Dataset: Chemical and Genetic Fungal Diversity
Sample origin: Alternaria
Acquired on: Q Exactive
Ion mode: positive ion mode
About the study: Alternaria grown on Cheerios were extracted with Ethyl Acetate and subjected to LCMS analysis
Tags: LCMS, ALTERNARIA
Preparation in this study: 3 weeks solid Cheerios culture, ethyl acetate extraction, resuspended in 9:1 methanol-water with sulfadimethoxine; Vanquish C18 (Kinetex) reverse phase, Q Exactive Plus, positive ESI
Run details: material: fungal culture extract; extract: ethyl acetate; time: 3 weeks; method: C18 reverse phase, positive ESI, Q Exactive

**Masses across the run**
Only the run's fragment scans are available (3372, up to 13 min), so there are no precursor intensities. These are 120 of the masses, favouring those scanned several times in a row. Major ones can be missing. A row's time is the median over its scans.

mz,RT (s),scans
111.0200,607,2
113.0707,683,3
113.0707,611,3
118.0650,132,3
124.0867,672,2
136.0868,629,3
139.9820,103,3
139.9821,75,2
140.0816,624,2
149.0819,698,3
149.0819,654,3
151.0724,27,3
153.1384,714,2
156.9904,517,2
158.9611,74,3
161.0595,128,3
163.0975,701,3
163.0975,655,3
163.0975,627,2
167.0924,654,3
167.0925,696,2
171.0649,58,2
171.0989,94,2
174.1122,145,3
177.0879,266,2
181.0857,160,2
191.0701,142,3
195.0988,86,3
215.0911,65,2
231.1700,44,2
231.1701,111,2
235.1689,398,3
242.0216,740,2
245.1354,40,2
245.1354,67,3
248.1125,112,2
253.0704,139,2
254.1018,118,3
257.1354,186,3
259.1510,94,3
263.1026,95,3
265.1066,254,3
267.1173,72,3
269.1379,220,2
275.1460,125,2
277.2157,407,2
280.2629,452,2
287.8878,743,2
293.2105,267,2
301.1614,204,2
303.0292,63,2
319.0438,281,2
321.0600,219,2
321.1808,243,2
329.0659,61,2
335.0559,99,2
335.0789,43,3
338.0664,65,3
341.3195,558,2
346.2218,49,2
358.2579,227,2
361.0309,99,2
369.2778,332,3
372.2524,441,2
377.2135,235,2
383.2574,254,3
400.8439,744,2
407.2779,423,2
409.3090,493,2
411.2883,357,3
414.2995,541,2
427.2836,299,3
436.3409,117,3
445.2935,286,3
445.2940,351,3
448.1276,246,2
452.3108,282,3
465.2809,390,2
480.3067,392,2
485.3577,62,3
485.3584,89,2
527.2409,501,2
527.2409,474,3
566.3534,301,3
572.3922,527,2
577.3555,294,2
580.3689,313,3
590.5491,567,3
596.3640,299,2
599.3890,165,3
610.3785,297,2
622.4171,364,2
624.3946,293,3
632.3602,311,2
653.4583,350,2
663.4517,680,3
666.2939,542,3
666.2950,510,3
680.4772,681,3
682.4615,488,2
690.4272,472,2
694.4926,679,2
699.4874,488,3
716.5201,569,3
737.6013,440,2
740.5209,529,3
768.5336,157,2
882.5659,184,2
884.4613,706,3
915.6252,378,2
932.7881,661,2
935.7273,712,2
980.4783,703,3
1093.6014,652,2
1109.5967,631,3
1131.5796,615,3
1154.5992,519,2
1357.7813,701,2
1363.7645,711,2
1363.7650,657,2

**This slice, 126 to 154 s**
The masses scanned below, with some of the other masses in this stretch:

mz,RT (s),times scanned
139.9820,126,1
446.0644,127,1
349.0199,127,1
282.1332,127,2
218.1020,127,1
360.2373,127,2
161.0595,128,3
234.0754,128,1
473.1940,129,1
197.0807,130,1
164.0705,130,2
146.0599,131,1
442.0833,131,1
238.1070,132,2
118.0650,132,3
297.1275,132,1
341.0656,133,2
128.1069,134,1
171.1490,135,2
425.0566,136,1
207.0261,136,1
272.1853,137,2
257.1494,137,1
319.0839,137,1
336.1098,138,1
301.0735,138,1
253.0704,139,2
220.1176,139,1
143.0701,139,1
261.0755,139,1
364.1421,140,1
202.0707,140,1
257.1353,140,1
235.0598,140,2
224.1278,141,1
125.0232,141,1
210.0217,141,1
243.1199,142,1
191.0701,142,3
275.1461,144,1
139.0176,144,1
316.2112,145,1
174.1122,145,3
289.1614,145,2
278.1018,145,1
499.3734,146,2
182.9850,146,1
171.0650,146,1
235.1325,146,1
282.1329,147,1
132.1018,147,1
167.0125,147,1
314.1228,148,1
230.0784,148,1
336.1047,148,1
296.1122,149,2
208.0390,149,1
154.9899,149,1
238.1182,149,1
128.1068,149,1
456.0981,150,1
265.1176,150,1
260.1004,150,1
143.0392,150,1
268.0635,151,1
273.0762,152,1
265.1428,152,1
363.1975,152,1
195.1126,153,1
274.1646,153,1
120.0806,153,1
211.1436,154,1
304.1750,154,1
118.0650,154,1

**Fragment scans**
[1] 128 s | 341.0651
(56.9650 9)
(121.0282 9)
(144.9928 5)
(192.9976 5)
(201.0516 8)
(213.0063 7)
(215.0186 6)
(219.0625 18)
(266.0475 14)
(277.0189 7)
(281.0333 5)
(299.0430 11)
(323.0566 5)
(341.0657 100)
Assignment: Best ion formula, uncertain: C13H18NaO7S+. A better scan would help confirm this.

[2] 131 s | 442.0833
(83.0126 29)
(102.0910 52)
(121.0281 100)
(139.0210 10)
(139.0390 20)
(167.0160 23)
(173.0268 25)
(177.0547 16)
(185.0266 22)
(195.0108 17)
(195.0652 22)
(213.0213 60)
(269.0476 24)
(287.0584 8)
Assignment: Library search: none. Tentative formulas, best first: C15H24NO10S2+, score 0.61. Low-mass fragments fit 139.0390 C7H7O3+, 102.0910 C5H12NO+, 83.0126 C4H3O2+.

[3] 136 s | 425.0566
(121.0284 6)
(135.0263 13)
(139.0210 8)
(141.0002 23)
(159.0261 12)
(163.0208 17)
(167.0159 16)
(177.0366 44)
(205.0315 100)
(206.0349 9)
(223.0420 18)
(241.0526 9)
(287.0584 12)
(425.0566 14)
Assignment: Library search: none. Tentative formulas, best first: C18H18ClN2O6S+, score 0.13.

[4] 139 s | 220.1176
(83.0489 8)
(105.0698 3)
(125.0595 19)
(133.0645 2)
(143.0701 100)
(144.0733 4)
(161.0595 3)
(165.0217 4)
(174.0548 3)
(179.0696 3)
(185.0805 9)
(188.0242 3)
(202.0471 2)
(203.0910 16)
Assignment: C9H18NO5+; most likely C9H14O5 as [M+NH4]+. No structure assigned.

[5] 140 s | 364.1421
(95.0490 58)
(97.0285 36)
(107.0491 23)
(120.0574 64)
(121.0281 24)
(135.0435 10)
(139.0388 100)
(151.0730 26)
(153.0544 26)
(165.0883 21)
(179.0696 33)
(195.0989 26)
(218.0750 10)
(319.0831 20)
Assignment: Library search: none. No formula scored well. Low-mass fragments fit 153.0544 C8H9O3+, 139.0388 C7H7O3+, 107.0491 C7H7O+, 97.0285 C5H5O2+, 95.0490 C6H7O+.

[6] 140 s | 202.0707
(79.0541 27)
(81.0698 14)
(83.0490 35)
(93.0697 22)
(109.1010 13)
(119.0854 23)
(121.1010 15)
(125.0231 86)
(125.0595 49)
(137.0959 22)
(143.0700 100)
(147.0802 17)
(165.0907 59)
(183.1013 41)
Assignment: Best ion formula, uncertain: C8H12NO5+.

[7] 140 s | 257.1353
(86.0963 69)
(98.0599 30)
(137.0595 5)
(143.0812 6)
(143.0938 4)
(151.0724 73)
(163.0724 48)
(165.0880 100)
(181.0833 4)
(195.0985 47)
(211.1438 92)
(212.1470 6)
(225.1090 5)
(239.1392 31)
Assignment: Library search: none. No formula scored well. Low-mass fragments fit 98.0599 C5H8NO+, 86.0963 C5H12N+. Possible markers: 86.0963 (leucine or isoleucine immonium).

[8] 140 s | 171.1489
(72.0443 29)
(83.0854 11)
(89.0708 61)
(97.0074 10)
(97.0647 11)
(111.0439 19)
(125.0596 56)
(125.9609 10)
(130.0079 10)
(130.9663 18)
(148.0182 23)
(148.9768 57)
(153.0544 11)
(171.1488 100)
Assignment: Best ion formula, uncertain: C9H19N2O+.

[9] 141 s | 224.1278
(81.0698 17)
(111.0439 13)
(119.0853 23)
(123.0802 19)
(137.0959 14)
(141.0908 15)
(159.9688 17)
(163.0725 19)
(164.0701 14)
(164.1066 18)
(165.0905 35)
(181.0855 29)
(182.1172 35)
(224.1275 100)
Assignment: Ion formula C12H18NO3+; adduct and structure open. A better scan would help confirm this.

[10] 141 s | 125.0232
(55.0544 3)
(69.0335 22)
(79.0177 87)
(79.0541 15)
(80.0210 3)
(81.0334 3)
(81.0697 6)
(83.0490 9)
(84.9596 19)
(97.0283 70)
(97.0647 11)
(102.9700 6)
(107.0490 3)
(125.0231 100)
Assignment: C6H5O3+; most likely C6H4O3 as [M+H]+. No structure assigned.
Possible structures for C6H4O3 [M+H]+ (probability):
5% 2,5-Furandicarboxaldehyde, O=Cc1ccc(C=O)o1
4% 6-oxopyran-3-carbaldehyde, O=Cc1ccc(=O)oc1
4% 2-(5-oxofuran-2-ylidene)acetaldehyde, O=CC=C1C=CC(=O)O1
3% 7,8-dioxabicyclo[4.2.0]octa-1,3,5-trien-2-ol, Oc1cccc2ooc12
84% not listed

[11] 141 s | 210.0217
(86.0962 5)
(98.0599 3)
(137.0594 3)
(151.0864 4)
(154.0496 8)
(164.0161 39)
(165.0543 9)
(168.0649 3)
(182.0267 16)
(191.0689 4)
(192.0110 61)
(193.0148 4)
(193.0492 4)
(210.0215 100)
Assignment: C9H8NO3S+; most likely C9H7NO3S as [M+H]+. No structure assigned.

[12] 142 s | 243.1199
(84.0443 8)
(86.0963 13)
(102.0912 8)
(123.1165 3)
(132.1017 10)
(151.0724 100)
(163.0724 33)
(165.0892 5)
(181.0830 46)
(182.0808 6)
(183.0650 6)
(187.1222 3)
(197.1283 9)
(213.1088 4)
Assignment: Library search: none. No formula scored well. Low-mass fragments fit 132.1017 C6H14NO2+, 102.0912 C5H12NO+, 86.0963 C5H12N+, 84.0443 C4H6NO+.

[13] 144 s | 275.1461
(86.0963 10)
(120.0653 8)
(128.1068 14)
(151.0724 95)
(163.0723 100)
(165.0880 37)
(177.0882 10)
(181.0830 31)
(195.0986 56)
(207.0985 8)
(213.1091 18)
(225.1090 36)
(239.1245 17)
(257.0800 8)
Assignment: Best ion formula, uncertain: C9H19N6O4+.
Possible structures for C9H18N6O4 [M+H]+ (probability):
9% COCN(CO)c1nc(N)nc(N(CO)COC)n1 (in silico)
7% COCN(COC)c1nc(N)nc(N(CO)CO)n1
4% COCNc1nc(NCOC)nc(N(CO)CO)n1
80% not listed

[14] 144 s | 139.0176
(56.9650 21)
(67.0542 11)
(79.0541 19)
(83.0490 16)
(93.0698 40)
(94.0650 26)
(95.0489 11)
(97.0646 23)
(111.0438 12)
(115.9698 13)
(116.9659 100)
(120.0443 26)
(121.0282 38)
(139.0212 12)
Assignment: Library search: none. No formula scored well.

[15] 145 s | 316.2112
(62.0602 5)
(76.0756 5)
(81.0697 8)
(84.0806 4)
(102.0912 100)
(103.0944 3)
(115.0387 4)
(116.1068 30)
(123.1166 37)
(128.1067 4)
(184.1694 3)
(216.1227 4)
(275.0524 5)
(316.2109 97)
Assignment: [M+H]+ of C16H29NO5; a weak lead is COC(=O)CCC(=O)OCCN1C(C)(C)CC(O)CC1(C)C or something close to it. Class: Fatty Acyls.
Possible structures for C16H29NO5 [M+H]+ (probability):
21% COC(=O)CCC(=O)OCCN1C(C)(C)CC(O)CC1(C)C
6% C=C(CC(=O)OC)OOCCN1C(C)(C)CC(O)CC1(C)C
5% COC(=O)CCC(=O)OCCN1C(C)(C)CCC(O)C1(C)C
3% COC(=O)CCC(=O)OC1CC(C)(C)N(CCO)C(C)(C)C1 (in silico)
65% not listed

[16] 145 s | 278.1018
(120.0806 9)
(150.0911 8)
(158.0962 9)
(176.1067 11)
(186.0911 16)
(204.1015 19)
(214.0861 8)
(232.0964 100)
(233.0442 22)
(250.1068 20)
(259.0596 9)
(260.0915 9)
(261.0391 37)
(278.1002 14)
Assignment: Best ion formula, uncertain: C14H16NO5+. This ion alone may not settle the call.

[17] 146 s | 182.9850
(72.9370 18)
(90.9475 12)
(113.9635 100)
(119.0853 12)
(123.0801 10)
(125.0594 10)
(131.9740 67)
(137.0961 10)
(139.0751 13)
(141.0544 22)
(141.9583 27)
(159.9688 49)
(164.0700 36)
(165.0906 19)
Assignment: Reads as iron adduct ion (FeC5H7N2O2+). A better scan would help confirm this.

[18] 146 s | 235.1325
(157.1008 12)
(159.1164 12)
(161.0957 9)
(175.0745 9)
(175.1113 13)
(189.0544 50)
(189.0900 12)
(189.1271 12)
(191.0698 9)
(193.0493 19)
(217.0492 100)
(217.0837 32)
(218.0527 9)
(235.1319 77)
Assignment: Ion formula C14H19O3+; adduct and structure open. A better scan would help confirm this.

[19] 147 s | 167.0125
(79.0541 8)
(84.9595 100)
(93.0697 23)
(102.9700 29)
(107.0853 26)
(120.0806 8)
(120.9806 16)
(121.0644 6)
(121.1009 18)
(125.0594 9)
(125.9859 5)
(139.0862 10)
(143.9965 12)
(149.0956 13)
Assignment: Reads as calcium adduct ion (CaC5H7N2O2+).

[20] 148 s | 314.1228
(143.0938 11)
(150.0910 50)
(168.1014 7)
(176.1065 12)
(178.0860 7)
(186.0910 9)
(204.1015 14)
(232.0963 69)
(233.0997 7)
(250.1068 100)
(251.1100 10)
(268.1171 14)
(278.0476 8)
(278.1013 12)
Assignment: C14H20NO7+; most likely C14H19NO7 as [M+H]+. No structure assigned.

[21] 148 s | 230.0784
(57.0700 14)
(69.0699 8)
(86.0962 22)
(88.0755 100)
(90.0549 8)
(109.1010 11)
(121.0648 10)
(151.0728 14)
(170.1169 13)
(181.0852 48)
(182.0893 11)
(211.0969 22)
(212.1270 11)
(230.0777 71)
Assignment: C11H13NNaO3+; most likely C11H13NO3 as [M+Na]+. No structure assigned. A better scan would help confirm this.

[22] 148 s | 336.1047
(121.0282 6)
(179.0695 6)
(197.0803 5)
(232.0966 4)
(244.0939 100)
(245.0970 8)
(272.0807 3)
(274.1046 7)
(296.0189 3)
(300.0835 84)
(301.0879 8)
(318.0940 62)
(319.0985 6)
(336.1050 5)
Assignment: Appears at about the same time as scan 20, and the two masses fit one molecule, C14H19NO7, as [M+H]+ there and [M+Na]+ here. That would make the ion C14H19NNaO7+.

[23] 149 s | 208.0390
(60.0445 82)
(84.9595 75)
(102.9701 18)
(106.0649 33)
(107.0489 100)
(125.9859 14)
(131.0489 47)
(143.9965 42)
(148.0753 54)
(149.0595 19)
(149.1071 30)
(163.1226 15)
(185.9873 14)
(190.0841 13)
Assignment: Reads as calcium adduct ion (CaC7H10N3O2+). A better scan would help confirm this.

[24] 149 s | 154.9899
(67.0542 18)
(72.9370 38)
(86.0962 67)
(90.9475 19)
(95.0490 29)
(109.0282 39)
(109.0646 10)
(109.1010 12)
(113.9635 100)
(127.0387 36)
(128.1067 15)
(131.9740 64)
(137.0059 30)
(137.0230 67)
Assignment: Reads as iron adduct ion (FeC4H7N2O+).

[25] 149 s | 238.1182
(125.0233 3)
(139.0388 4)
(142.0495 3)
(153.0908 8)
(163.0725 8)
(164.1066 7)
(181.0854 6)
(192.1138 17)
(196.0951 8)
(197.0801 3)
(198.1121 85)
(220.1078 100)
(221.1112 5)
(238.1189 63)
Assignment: Best ion formula, uncertain: C11H16N3O3+. A better scan would help confirm this.

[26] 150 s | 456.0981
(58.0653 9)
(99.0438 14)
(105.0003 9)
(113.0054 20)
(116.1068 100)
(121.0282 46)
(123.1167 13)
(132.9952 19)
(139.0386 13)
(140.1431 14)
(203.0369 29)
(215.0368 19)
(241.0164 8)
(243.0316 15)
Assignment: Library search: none. Tentative formulas, best first: C19H23ClN3O6S+, score 0.28. Low-mass fragments fit 140.1431 C9H18N+, 139.0386 C7H7O3+, 123.1167 C9H15+, 116.1068 C6H14NO+, 99.0438 C5H7O2+.

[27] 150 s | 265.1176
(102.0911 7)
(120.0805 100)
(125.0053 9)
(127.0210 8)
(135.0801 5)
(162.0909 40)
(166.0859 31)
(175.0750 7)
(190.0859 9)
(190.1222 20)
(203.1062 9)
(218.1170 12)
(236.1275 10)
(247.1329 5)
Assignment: C13H17N2O4+; most likely C13H16N2O4 as [M+H]+. No structure assigned.
Possible structures for C13H16N2O4 [M+H]+ (probability):
19% 2-[[(2S)-2-acetamido-3-phenylpropanoyl]amino]acetic acid, CC(=O)NC(Cc1ccccc1)C(=O)NCC(=O)O
6% 2-[(2-acetamidoacetyl)amino]-3-phenylpropanoic acid, CC(=O)NCC(=O)NC(Cc1ccccc1)C(=O)O
75% not listed

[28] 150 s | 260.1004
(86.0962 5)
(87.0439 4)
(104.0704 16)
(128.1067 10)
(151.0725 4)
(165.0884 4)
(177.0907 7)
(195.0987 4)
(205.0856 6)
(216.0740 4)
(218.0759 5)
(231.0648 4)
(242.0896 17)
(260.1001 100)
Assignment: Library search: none. No formula scored well. Precursor loses H2O to 242.0896. Low-mass fragments fit 128.1067 C7H14NO+, 104.0704 C4H10NO2+, 87.0439 C4H7O2+, 86.0962 C5H12N+. Possible markers: 86.0962 (leucine or isoleucine immonium).

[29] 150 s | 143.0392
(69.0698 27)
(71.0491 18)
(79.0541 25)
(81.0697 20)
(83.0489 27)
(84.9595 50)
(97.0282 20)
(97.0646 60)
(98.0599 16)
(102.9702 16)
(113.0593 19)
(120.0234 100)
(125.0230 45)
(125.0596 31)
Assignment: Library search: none. No formula scored well. Low-mass fragments fit 97.0646 C6H9O+, 83.0489 C5H7O+, 81.0697 C6H9+, 79.0541 C6H7+, 69.0698 C5H9+.

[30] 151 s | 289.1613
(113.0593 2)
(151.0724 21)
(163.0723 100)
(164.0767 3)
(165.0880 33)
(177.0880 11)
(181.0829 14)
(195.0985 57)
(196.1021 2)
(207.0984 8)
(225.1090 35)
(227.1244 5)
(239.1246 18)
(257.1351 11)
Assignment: Best ion formula, uncertain: C10H21N6O4+.

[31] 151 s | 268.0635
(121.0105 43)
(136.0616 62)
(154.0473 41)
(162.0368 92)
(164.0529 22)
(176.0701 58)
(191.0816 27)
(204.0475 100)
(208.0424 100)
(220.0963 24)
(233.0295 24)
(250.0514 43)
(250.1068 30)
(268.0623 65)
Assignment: Ion formula C12H14NO4S+; adduct and structure open.

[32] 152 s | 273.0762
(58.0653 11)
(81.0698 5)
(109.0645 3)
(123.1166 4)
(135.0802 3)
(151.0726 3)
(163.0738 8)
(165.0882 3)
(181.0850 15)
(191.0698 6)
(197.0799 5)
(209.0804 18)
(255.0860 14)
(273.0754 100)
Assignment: Best ion formula, uncertain: C15H13O5+. A better scan would help confirm this.

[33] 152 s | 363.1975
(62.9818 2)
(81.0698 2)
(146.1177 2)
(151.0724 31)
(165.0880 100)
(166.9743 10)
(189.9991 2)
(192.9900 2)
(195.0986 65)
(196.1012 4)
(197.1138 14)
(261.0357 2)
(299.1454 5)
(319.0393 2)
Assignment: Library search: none. No formula scored well.

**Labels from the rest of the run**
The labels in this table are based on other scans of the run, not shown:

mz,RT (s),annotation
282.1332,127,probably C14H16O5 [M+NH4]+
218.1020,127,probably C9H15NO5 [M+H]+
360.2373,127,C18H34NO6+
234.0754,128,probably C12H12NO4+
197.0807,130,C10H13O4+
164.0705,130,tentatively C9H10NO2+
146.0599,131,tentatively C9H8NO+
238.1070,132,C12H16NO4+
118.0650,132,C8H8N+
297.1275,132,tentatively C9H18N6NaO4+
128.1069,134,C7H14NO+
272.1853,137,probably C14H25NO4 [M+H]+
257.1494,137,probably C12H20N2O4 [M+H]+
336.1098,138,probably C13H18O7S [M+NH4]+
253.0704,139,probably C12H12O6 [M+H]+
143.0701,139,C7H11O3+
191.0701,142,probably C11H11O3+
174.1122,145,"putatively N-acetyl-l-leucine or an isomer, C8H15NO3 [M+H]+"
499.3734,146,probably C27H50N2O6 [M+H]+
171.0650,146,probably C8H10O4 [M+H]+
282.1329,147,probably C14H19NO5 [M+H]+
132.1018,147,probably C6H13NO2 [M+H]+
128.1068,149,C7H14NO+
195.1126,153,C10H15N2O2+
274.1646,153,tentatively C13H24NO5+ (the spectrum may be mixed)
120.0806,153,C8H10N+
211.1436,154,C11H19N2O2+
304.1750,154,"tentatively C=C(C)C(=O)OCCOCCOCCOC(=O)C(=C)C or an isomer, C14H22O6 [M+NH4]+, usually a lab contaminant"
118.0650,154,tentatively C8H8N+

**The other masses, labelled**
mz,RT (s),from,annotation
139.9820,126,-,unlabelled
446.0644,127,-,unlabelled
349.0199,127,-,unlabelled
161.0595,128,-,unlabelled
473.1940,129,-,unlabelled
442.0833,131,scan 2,unlabelled
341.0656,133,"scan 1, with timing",probably [M+Na]+ of the molecule that gives 336.1098 (C13H18O7S)
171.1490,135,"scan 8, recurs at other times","tentatively C9H19N2O+ (perhaps background, or a peak's tail)"
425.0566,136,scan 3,unlabelled
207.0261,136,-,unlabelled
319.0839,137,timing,probably [M+H]+ of the molecule that gives 336.1098 (C13H18O7S)
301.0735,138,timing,probably [M+H-H2O]+ of the molecule that gives 336.1098 (C13H18O7S)
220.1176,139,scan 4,probably C9H14O5 [M+NH4]+
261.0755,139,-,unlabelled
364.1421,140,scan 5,unlabelled
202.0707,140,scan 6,tentatively C8H12NO5+
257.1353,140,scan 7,unlabelled
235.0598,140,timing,probably [M+H-H2O]+ of the molecule that gives 253.0704 (C12H12O6)
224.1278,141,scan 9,probably C12H18NO3+
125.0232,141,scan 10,probably C6H4O3 [M+H]+
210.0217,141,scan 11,probably C9H7NO3S [M+H]+
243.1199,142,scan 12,unlabelled
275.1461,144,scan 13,tentatively C9H19N6O4+
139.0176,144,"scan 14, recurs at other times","unlabelled (perhaps background, or a peak's tail)"
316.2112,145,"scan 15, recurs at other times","tentatively COC(=O)CCC(=O)OCCN1C(C)(C)CC(O)CC1(C)C or an isomer, C16H29NO5 [M+H]+, usually a lab contaminant (perhaps background, or a peak's tail)"
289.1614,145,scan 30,tentatively C10H21N6O4+
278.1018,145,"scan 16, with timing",probably [M+H-2H2O]+ of the molecule that gives 314.1228 (C14H19NO7)
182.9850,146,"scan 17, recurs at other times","probably an iron adduct ion (perhaps background, or a peak's tail)"
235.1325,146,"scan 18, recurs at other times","probably C14H19O3+ (perhaps background, or a peak's tail)"
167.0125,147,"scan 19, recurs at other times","probably a calcium adduct ion (perhaps background, or a peak's tail)"
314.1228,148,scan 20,probably C14H19NO7 [M+H]+
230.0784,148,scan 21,probably C11H13NO3 [M+Na]+
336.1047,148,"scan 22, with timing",probably [M+Na]+ of the molecule that gives 314.1228 (C14H19NO7)
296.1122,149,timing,probably [M+H-H2O]+ of the molecule that gives 314.1228 (C14H19NO7)
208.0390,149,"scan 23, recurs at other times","probably a calcium adduct ion (perhaps background, or a peak's tail)"
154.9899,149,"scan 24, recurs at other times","probably an iron adduct ion (perhaps background, or a peak's tail)"
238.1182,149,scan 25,tentatively C11H16N3O3+
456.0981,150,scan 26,unlabelled
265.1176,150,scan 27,probably C13H16N2O4 [M+H]+
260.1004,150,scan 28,unlabelled
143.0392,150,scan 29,unlabelled
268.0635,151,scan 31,C12H14NO4S+
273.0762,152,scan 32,tentatively C15H13O5+
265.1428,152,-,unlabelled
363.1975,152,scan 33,unlabelled

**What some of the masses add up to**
- At 138 s, 4 masses probably come from one molecule, C13H18O7S: 336.1098 [M+NH4]+, 319.0839 [M+H]+, 341.0656 [M+Na]+ and 301.0735 [M+H-H2O]+.
- At 139 s, 2 masses probably come from one molecule, C12H12O6: 253.0704 [M+H]+ and 235.0598 [M+H-H2O]+.
- At 148 s, 4 masses probably come from one molecule, C14H19NO7: 314.1228 [M+H]+, 336.1047 [M+Na]+, 296.1122 [M+H-H2O]+ and 278.1018 [M+H-2H2O]+.